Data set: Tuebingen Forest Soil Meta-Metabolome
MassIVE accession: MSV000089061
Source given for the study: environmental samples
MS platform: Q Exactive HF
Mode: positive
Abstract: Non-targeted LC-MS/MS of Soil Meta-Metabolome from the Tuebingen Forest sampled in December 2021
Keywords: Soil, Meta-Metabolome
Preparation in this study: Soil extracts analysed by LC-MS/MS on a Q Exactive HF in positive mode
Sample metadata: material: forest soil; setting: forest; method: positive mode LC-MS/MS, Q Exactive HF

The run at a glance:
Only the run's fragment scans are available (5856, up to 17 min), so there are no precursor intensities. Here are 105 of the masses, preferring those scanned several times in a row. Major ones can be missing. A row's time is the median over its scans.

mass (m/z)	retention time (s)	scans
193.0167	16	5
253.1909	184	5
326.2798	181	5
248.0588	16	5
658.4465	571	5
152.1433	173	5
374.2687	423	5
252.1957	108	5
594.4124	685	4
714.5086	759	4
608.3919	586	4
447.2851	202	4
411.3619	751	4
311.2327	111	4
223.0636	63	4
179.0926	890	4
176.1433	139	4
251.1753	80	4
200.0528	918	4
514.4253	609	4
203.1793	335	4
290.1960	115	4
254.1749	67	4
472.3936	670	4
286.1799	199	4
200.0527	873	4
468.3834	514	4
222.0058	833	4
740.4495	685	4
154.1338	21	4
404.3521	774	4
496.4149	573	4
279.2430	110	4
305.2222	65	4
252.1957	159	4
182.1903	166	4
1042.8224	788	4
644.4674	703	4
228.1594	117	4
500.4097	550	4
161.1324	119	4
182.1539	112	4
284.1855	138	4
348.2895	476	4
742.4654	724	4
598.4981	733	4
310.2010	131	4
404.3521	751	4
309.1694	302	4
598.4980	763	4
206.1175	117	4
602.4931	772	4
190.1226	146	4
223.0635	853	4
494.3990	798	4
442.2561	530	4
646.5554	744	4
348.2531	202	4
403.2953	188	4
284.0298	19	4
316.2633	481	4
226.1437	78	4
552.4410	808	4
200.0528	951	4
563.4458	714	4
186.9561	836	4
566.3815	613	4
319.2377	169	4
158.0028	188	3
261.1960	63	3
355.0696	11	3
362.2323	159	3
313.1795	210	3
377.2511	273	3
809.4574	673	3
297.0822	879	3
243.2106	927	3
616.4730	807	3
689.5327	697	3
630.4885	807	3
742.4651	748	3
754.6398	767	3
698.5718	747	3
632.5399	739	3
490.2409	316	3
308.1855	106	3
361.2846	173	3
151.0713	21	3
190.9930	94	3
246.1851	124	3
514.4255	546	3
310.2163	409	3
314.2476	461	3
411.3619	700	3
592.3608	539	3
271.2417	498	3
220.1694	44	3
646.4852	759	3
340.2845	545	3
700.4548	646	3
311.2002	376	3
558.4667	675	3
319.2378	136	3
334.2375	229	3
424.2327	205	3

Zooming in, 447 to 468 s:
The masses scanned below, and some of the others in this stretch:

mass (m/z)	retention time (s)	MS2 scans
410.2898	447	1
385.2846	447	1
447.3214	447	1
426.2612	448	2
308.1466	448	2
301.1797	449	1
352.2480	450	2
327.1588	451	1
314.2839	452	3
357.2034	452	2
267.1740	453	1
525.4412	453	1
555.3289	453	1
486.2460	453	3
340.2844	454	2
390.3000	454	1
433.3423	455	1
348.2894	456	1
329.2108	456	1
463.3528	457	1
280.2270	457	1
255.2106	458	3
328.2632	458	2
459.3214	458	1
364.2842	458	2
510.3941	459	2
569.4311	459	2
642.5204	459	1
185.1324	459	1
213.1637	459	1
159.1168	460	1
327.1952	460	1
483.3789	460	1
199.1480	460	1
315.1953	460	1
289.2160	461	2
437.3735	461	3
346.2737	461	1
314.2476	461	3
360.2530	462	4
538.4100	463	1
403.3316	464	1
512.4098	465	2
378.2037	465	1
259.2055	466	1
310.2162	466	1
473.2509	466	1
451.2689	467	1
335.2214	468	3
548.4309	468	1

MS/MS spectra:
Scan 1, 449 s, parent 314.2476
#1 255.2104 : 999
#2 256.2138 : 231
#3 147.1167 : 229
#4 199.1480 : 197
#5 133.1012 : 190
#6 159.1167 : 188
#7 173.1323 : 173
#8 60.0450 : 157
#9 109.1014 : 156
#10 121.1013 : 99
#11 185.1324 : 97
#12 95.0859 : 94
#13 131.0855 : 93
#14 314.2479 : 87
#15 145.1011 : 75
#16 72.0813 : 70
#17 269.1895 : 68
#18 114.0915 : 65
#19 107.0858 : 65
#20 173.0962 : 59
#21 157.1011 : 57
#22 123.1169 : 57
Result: Composition C21H32NO+; not identified further.
Peak formulas, by exact mass:
- 60.0450 C2H6NO+
- 72.0813 C4H10N+
- 95.0859 C7H11+
- 107.0858 C8H11+
- 109.1014 C8H13+
- 114.0915 C6H12NO+
- 173.0962 C12H13O+
- 199.1480 C15H19+
- 255.2104 C19H27+ loss of C2H5NO
- 269.1895 C19H25O+ loss of C2H7N
- 314.2479 precursor

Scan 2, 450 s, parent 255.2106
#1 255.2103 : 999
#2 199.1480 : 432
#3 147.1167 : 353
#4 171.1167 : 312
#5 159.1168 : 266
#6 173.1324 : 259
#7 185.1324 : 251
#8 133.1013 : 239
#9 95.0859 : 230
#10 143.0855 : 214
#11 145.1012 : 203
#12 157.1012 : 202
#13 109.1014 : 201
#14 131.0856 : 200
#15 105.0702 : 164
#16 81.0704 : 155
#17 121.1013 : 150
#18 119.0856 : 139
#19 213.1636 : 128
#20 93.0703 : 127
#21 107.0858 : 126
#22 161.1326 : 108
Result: Composition C19H27+; not identified further.
Peak formulas, by exact mass:
- 81.0704 C6H9+
- 93.0703 C7H9+
- 95.0859 C7H11+
- 105.0702 C8H9+
- 107.0858 C8H11+
- 109.1014 C8H13+
- 119.0856 C9H11+
- 143.0855 C11H11+
- 199.1480 C15H19+ loss of C4H8
- 213.1636 C16H21+ loss of C3H6
- 255.2103 precursor

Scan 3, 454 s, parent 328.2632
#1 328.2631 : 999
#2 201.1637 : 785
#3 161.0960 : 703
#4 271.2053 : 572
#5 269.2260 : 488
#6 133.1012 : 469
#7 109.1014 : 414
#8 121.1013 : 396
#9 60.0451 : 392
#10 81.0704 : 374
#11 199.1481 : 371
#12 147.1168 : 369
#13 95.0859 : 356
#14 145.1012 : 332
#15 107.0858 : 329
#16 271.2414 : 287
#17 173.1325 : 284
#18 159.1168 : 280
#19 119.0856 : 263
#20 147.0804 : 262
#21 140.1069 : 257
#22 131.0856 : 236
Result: Composition C22H34NO+; not identified further. This ion alone may not settle the call.
Peak formulas, by exact mass:
- 60.0451 C2H6NO+
- 81.0704 C6H9+
- 95.0859 C7H11+
- 107.0858 C8H11+
- 109.1014 C8H13+
- 119.0856 C9H11+
- 140.1069 C8H14NO+
- 147.0804 C10H11O+
- 161.0960 C11H13O+
- 199.1481 C15H19+
- 201.1637 C15H21+
- 269.2260 C20H29+ loss of C2H5NO
- 271.2053 C19H27O+ loss of C3H7N
- 271.2414 C20H31+ loss of C2H3NO
- 328.2631 precursor

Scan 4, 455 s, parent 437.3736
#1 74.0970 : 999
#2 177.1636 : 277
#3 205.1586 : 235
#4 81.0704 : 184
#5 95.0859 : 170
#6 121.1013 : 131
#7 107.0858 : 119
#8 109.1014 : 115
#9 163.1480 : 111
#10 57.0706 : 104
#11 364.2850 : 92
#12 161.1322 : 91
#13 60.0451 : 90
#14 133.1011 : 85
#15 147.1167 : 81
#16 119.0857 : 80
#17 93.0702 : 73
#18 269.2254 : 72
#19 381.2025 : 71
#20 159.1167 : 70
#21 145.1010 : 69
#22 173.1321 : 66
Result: Tentative composition C26H49N2O3+. This ion alone may not settle the call.
Peak formulas, by exact mass:
- 57.0706 C4H9+
- 60.0451 C2H6NO+
- 74.0970 C4H12N+
- 81.0704 C6H9+
- 93.0702 C7H9+
- 95.0859 C7H11+
- 107.0858 C8H11+
- 109.1014 C8H13+
- 119.0857 C9H11+
- 163.1480 C12H19+
- 177.1636 C13H21+
- 205.1586 C14H21O+
- 364.2850 C22H38NO3+ loss of C4H11N

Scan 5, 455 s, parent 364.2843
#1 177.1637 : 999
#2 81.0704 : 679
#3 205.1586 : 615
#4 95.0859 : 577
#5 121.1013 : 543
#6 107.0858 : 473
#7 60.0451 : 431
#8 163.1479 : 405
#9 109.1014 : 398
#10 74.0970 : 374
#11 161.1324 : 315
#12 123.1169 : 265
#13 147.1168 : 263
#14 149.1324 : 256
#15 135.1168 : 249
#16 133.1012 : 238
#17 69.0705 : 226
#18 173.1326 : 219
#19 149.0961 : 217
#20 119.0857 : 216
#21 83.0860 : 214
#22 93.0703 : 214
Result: Composition C22H38NO3+; not identified further.
Peak formulas, by exact mass:
- 60.0451 C2H6NO+
- 69.0705 C5H9+
- 74.0970 C4H12N+
- 81.0704 C6H9+
- 83.0860 C6H11+
- 93.0703 C7H9+
- 95.0859 C7H11+
- 107.0858 C8H11+
- 109.1014 C8H13+
- 119.0857 C9H11+
- 149.0961 C10H13O+
- 163.1479 C12H19+
- 177.1637 C13H21+
- 205.1586 C14H21O+

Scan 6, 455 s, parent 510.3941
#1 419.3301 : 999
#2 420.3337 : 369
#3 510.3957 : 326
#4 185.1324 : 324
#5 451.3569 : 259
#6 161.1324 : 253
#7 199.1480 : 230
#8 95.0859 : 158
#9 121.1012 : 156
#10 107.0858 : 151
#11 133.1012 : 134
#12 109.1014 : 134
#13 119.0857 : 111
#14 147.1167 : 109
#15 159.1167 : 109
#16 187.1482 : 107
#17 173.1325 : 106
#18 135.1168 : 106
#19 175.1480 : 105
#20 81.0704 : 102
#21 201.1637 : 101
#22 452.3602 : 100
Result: Tentative composition C33H52NO3+. This ion alone may not settle the call.
Peak formulas, by exact mass:
- 81.0704 C6H9+
- 95.0859 C7H11+
- 107.0858 C8H11+
- 109.1014 C8H13+
- 119.0857 C9H11+
- 175.1480 C13H19+
- 187.1482 C14H19+
- 199.1480 C15H19+
- 201.1637 C15H21+
- 419.3301 C30H43O+ loss of C3H9NO2
- 451.3569 C31H47O2+ loss of C2H5NO
- 510.3957 precursor

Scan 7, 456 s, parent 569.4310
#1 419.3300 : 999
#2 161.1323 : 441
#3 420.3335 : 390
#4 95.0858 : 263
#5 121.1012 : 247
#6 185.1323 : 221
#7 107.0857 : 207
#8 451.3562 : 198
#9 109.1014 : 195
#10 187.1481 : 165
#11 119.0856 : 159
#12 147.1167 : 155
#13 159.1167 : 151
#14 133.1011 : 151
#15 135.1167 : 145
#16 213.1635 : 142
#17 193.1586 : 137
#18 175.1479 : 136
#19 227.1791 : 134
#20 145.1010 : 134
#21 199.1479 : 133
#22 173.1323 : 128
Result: Composition C35H57N2O4+; not identified further. This ion alone may not settle the call.
Peak formulas, by exact mass:
- 95.0858 C7H11+
- 107.0857 C8H11+
- 109.1014 C8H13+
- 119.0856 C9H11+
- 175.1479 C13H19+
- 187.1481 C14H19+
- 193.1586 C13H21O+
- 199.1479 C15H19+
- 213.1635 C16H21+
- 227.1791 C17H23+
- 451.3562 C31H47O2+

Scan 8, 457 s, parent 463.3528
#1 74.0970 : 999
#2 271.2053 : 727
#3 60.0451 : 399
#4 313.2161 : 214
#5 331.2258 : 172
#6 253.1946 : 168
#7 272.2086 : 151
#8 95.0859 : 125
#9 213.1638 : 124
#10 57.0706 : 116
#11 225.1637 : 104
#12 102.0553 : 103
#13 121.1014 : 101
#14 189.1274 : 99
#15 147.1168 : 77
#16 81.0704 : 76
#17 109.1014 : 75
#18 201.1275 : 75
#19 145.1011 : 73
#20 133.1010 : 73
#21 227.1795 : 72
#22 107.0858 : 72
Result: Small ions: 109.1014 C8H13+, 107.0858 C8H11+, 102.0553 C4H8NO2+, 95.0859 C7H11+, 81.0704 C6H9+. Formula: undetermined. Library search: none.

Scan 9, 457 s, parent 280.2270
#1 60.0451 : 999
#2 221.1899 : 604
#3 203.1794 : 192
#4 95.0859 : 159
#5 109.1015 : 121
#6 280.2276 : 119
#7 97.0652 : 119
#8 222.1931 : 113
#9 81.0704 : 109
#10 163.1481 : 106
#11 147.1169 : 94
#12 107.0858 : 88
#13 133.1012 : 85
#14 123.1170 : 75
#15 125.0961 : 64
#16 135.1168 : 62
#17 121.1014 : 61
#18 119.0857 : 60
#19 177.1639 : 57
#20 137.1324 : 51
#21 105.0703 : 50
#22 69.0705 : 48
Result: Composition C17H30NO2+; not identified further.
Peak formulas, by exact mass:
- 60.0451 C2H6NO+
- 69.0705 C5H9+
- 81.0704 C6H9+
- 95.0859 C7H11+
- 97.0652 C6H9O+
- 105.0703 C8H9+
- 107.0858 C8H11+
- 109.1015 C8H13+
- 119.0857 C9H11+
- 125.0961 C8H13O+
- 137.1324 C10H17+
- 163.1481 C12H19+
- 177.1639 C13H21+
- 203.1794 C15H23+ loss of C2H7NO2
- 221.1899 C15H25O+ loss of C2H5NO
- 280.2276 precursor

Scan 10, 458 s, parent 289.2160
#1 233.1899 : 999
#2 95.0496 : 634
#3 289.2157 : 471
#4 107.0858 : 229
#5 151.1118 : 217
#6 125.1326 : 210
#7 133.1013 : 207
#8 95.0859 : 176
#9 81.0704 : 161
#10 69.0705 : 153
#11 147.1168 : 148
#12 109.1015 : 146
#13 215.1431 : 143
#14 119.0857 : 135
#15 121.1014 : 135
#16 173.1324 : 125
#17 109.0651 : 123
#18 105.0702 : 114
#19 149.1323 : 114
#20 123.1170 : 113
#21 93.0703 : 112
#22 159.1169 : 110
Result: Composition C19H29O2+; not identified further.
Peak formulas, by exact mass:
- 69.0705 C5H9+
- 81.0704 C6H9+
- 93.0703 C7H9+
- 95.0496 C6H7O+
- 95.0859 C7H11+
- 105.0702 C8H9+
- 107.0858 C8H11+
- 109.0651 C7H9O+
- 109.1015 C8H13+
- 119.0857 C9H11+
- 125.1326 C9H17+
- 151.1118 C10H15O+
- 215.1431 C15H19O+ loss of C4H10O
- 233.1899 C16H25O+ loss of C3H4O
- 289.2157 precursor

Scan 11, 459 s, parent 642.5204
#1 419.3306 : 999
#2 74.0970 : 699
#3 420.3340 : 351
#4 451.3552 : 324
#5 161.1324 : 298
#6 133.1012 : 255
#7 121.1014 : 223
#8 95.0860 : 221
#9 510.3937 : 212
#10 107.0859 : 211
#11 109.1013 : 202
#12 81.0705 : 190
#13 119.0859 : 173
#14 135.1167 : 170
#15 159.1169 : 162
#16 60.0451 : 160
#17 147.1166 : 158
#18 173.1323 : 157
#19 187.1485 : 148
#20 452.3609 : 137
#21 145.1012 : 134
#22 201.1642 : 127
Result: Small ions: 119.0859 C9H11+, 109.1013 C8H13+, 107.0859 C8H11+, 95.0860 C7H11+. Formula: undetermined. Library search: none.

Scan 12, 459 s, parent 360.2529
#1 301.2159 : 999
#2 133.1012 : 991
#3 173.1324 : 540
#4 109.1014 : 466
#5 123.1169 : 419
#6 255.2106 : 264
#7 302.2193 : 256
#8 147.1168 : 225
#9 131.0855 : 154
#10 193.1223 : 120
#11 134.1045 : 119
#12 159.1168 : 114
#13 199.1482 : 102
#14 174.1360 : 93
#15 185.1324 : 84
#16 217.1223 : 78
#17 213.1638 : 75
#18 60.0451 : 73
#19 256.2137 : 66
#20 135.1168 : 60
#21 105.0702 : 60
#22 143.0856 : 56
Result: Composition C22H34NO3+; not identified further. Class: Prenol lipids.
Peak formulas, by exact mass:
- 60.0451 C2H6NO+
- 105.0702 C8H9+
- 109.1014 C8H13+
- 143.0856 C11H11+
- 193.1223 C12H17O2+
- 199.1482 C15H19+
- 213.1638 C16H21+
- 217.1223 C14H17O2+
- 255.2106 C19H27+
- 301.2159 C20H29O2+ loss of C2H5NO

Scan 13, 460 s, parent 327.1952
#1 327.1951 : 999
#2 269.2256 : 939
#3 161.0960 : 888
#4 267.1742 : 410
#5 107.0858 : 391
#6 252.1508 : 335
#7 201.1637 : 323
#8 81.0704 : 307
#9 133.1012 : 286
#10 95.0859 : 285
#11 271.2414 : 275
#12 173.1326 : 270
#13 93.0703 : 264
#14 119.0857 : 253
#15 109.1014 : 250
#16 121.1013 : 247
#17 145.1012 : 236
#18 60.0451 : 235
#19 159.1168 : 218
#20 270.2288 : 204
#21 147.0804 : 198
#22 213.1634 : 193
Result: Neutral losses: C2H4O2 to 267.1742. Small ions: 161.0960 C11H13O+, 119.0857 C9H11+, 109.1014 C8H13+, 107.0858 C8H11+, 95.0859 C7H11+, 93.0703 C7H9+, 81.0704 C6H9+. Formula: undetermined. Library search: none.

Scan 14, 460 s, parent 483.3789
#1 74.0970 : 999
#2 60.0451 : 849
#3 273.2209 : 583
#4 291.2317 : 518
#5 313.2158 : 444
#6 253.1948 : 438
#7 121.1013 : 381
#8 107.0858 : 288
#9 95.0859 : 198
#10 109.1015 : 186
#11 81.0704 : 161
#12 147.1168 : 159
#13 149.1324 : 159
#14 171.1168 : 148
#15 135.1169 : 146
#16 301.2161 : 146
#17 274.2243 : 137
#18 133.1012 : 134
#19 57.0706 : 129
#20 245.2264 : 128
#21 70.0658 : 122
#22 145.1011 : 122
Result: Small ions: 109.1015 C8H13+, 107.0858 C8H11+, 95.0859 C7H11+, 81.0704 C6H9+. Formula: undetermined. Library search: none.

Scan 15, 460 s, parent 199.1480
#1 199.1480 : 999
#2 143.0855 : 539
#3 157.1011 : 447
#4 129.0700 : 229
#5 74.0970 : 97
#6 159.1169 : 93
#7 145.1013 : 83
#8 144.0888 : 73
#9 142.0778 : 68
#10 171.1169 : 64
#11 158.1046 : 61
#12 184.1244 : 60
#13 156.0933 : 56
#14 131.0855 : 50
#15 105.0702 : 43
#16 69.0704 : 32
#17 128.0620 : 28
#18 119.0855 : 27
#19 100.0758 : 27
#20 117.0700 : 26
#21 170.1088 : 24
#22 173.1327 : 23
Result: Composition C15H19+; not identified further.
Peak formulas, by exact mass:
- 69.0704 C5H9+
- 105.0702 C8H9+ loss of C7H10
- 117.0700 C9H9+ loss of C6H10
- 119.0855 C9H11+ loss of C6H8
- 129.0700 C10H9+ loss of C5H10
- 142.0778 C11H10+•
- 143.0855 C11H11+ loss of C4H8
- 156.0933 C12H12+•
- 184.1244 C14H16+•
- 199.1480 precursor

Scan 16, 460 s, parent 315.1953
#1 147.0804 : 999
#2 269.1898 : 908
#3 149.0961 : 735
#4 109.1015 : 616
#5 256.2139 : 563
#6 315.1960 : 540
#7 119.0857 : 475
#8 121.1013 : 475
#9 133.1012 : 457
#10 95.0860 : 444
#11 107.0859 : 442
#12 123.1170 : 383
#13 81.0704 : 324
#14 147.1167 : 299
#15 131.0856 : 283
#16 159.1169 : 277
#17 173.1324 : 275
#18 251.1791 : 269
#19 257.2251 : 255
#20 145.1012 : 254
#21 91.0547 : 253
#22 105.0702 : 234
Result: Composition C20H27O3+; not identified further. Class: Prenol lipids.
Peak formulas, by exact mass:
- 81.0704 C6H9+
- 91.0547 C7H7+
- 95.0860 C7H11+
- 105.0702 C8H9+
- 107.0859 C8H11+
- 109.1015 C8H13+
- 119.0857 C9H11+
- 147.0804 C10H11O+
- 149.0961 C10H13O+
- 251.1791 C19H23+ loss of CH2O2 + H2O
- 269.1898 C19H25O+ loss of CH2O2
- 315.1960 precursor

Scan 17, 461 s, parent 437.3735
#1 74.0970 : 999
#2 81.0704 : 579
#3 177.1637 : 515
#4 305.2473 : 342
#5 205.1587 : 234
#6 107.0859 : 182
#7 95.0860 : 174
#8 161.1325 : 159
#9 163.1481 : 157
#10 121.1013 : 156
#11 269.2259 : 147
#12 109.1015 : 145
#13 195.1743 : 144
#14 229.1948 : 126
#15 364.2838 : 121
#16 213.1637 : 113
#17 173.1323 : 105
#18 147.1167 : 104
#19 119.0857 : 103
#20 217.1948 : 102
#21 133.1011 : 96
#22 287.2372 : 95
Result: Tentative composition C26H49N2O3+. This ion alone may not settle the call.
Peak formulas, by exact mass:
- 74.0970 C4H12N+
- 81.0704 C6H9+
- 95.0860 C7H11+
- 107.0859 C8H11+
- 109.1015 C8H13+
- 119.0857 C9H11+
- 163.1481 C12H19+
- 177.1637 C13H21+
- 195.1743 C13H23O+
- 205.1587 C14H21O+
- 213.1637 C16H21+
- 217.1948 C16H25+
- 229.1948 C17H25+
- 305.2473 C20H33O2+

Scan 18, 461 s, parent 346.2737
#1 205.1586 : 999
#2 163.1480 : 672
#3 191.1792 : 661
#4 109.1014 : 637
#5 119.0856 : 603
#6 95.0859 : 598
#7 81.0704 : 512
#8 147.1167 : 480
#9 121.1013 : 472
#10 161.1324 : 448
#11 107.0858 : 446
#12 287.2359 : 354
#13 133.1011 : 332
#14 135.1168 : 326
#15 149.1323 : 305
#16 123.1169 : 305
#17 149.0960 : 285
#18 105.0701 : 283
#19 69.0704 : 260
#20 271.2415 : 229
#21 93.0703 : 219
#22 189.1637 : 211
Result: Composition C22H36NO2+; not identified further.
Peak formulas, by exact mass:
- 69.0704 C5H9+
- 81.0704 C6H9+
- 93.0703 C7H9+
- 95.0859 C7H11+
- 105.0701 C8H9+
- 107.0858 C8H11+
- 109.1014 C8H13+
- 119.0856 C9H11+
- 149.0960 C10H13O+
- 163.1480 C12H19+
- 189.1637 C14H21+
- 191.1792 C14H23+
- 205.1586 C14H21O+
- 271.2415 C20H31+ loss of C2H5NO2

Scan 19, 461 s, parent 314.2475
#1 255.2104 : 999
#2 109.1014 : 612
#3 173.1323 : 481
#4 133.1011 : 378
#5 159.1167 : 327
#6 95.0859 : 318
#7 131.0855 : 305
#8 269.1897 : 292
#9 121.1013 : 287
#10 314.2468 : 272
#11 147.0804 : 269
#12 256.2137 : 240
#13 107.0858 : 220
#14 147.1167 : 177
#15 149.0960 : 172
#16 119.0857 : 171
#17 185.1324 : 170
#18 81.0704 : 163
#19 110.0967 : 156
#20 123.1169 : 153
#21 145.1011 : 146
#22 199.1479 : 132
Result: Composition C21H32NO+; not identified further.
Peak formulas, by exact mass:
- 81.0704 C6H9+
- 95.0859 C7H11+
- 107.0858 C8H11+
- 109.1014 C8H13+
- 110.0967 C7H12N+
- 119.0857 C9H11+
- 147.0804 C10H11O+
- 149.0960 C10H13O+
- 199.1479 C15H19+
- 255.2104 C19H27+ loss of C2H5NO
- 269.1897 C19H25O+ loss of C2H7N
- 314.2468 precursor

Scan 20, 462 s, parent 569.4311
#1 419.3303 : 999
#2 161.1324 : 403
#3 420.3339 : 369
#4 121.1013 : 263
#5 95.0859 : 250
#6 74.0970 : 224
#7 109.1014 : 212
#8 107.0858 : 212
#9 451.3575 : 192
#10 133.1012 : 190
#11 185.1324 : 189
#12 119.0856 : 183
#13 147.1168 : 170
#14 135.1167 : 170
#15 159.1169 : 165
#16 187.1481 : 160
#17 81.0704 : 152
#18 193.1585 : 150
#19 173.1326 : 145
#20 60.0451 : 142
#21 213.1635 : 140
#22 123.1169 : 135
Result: Tentative composition C35H57N2O4+. This ion alone may not settle the call.
Peak formulas, by exact mass:
- 60.0451 C2H6NO+
- 74.0970 C4H12N+
- 81.0704 C6H9+
- 95.0859 C7H11+
- 107.0858 C8H11+
- 109.1014 C8H13+
- 119.0856 C9H11+
- 187.1481 C14H19+
- 193.1585 C13H21O+
- 213.1635 C16H21+
- 419.3303 C30H43O+
- 451.3575 C31H47O2+

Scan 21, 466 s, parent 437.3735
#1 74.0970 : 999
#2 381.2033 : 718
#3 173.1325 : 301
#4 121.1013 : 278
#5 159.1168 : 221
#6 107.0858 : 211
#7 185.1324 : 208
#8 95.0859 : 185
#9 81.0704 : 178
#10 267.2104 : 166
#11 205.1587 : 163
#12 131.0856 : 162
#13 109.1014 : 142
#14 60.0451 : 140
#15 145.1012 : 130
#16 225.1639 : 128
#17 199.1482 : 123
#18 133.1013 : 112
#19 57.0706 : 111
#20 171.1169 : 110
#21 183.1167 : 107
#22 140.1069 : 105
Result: Tentative composition C26H49N2O3+. This ion alone may not settle the call.
Peak formulas, by exact mass:
- 57.0706 C4H9+
- 60.0451 C2H6NO+
- 74.0970 C4H12N+
- 81.0704 C6H9+
- 95.0859 C7H11+
- 107.0858 C8H11+
- 109.1014 C8H13+
- 140.1069 C8H14NO+
- 183.1167 C14H15+
- 199.1482 C15H19+
- 205.1587 C14H21O+
- 225.1639 C17H21+

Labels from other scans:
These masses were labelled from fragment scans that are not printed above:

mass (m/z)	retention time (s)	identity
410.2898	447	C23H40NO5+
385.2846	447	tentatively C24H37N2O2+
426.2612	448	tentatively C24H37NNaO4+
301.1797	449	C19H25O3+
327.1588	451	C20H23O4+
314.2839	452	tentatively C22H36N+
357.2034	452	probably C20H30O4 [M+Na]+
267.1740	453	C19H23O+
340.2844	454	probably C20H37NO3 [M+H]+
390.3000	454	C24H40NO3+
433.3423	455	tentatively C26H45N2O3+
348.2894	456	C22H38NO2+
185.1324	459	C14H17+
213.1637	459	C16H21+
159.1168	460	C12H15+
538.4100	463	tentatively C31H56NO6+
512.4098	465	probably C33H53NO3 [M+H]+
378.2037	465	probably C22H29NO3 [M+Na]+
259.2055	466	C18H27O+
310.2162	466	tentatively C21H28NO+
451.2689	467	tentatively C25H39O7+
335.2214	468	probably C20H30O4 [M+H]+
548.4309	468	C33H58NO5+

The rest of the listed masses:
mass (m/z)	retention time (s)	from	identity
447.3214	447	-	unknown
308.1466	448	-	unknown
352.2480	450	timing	probably [M+NH4]+ of the molecule that gives 357.2034 (C20H30O4)
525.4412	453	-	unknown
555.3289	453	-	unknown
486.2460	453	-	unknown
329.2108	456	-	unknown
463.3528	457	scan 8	unknown
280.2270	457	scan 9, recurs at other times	C17H30NO2+ (perhaps background, or a peak's tail)
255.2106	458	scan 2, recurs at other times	C19H27+ (perhaps background, or a peak's tail)
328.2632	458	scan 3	probably C22H34NO+
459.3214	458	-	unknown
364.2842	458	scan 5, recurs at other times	C22H38NO3+ (perhaps background, or a peak's tail)
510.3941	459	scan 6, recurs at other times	tentatively C33H52NO3+ (perhaps background, or a peak's tail)
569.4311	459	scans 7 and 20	probably C35H57N2O4+
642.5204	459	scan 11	unknown
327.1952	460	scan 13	unknown
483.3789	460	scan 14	unknown
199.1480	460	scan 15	C15H19+
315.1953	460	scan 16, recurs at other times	C20H27O3+ (perhaps background, or a peak's tail)
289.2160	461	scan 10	C19H29O2+
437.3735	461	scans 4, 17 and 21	tentatively C26H49N2O3+
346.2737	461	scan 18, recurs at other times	C22H36NO2+ (perhaps background, or a peak's tail)
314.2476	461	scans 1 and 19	C21H32NO+
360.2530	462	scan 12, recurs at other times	C22H34NO3+ (perhaps background, or a peak's tail)
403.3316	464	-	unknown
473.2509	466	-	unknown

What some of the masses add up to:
- At 452 s, 2 masses probably come from one molecule, C20H30O4: 357.2034 [M+Na]+ and 352.2480 [M+NH4]+.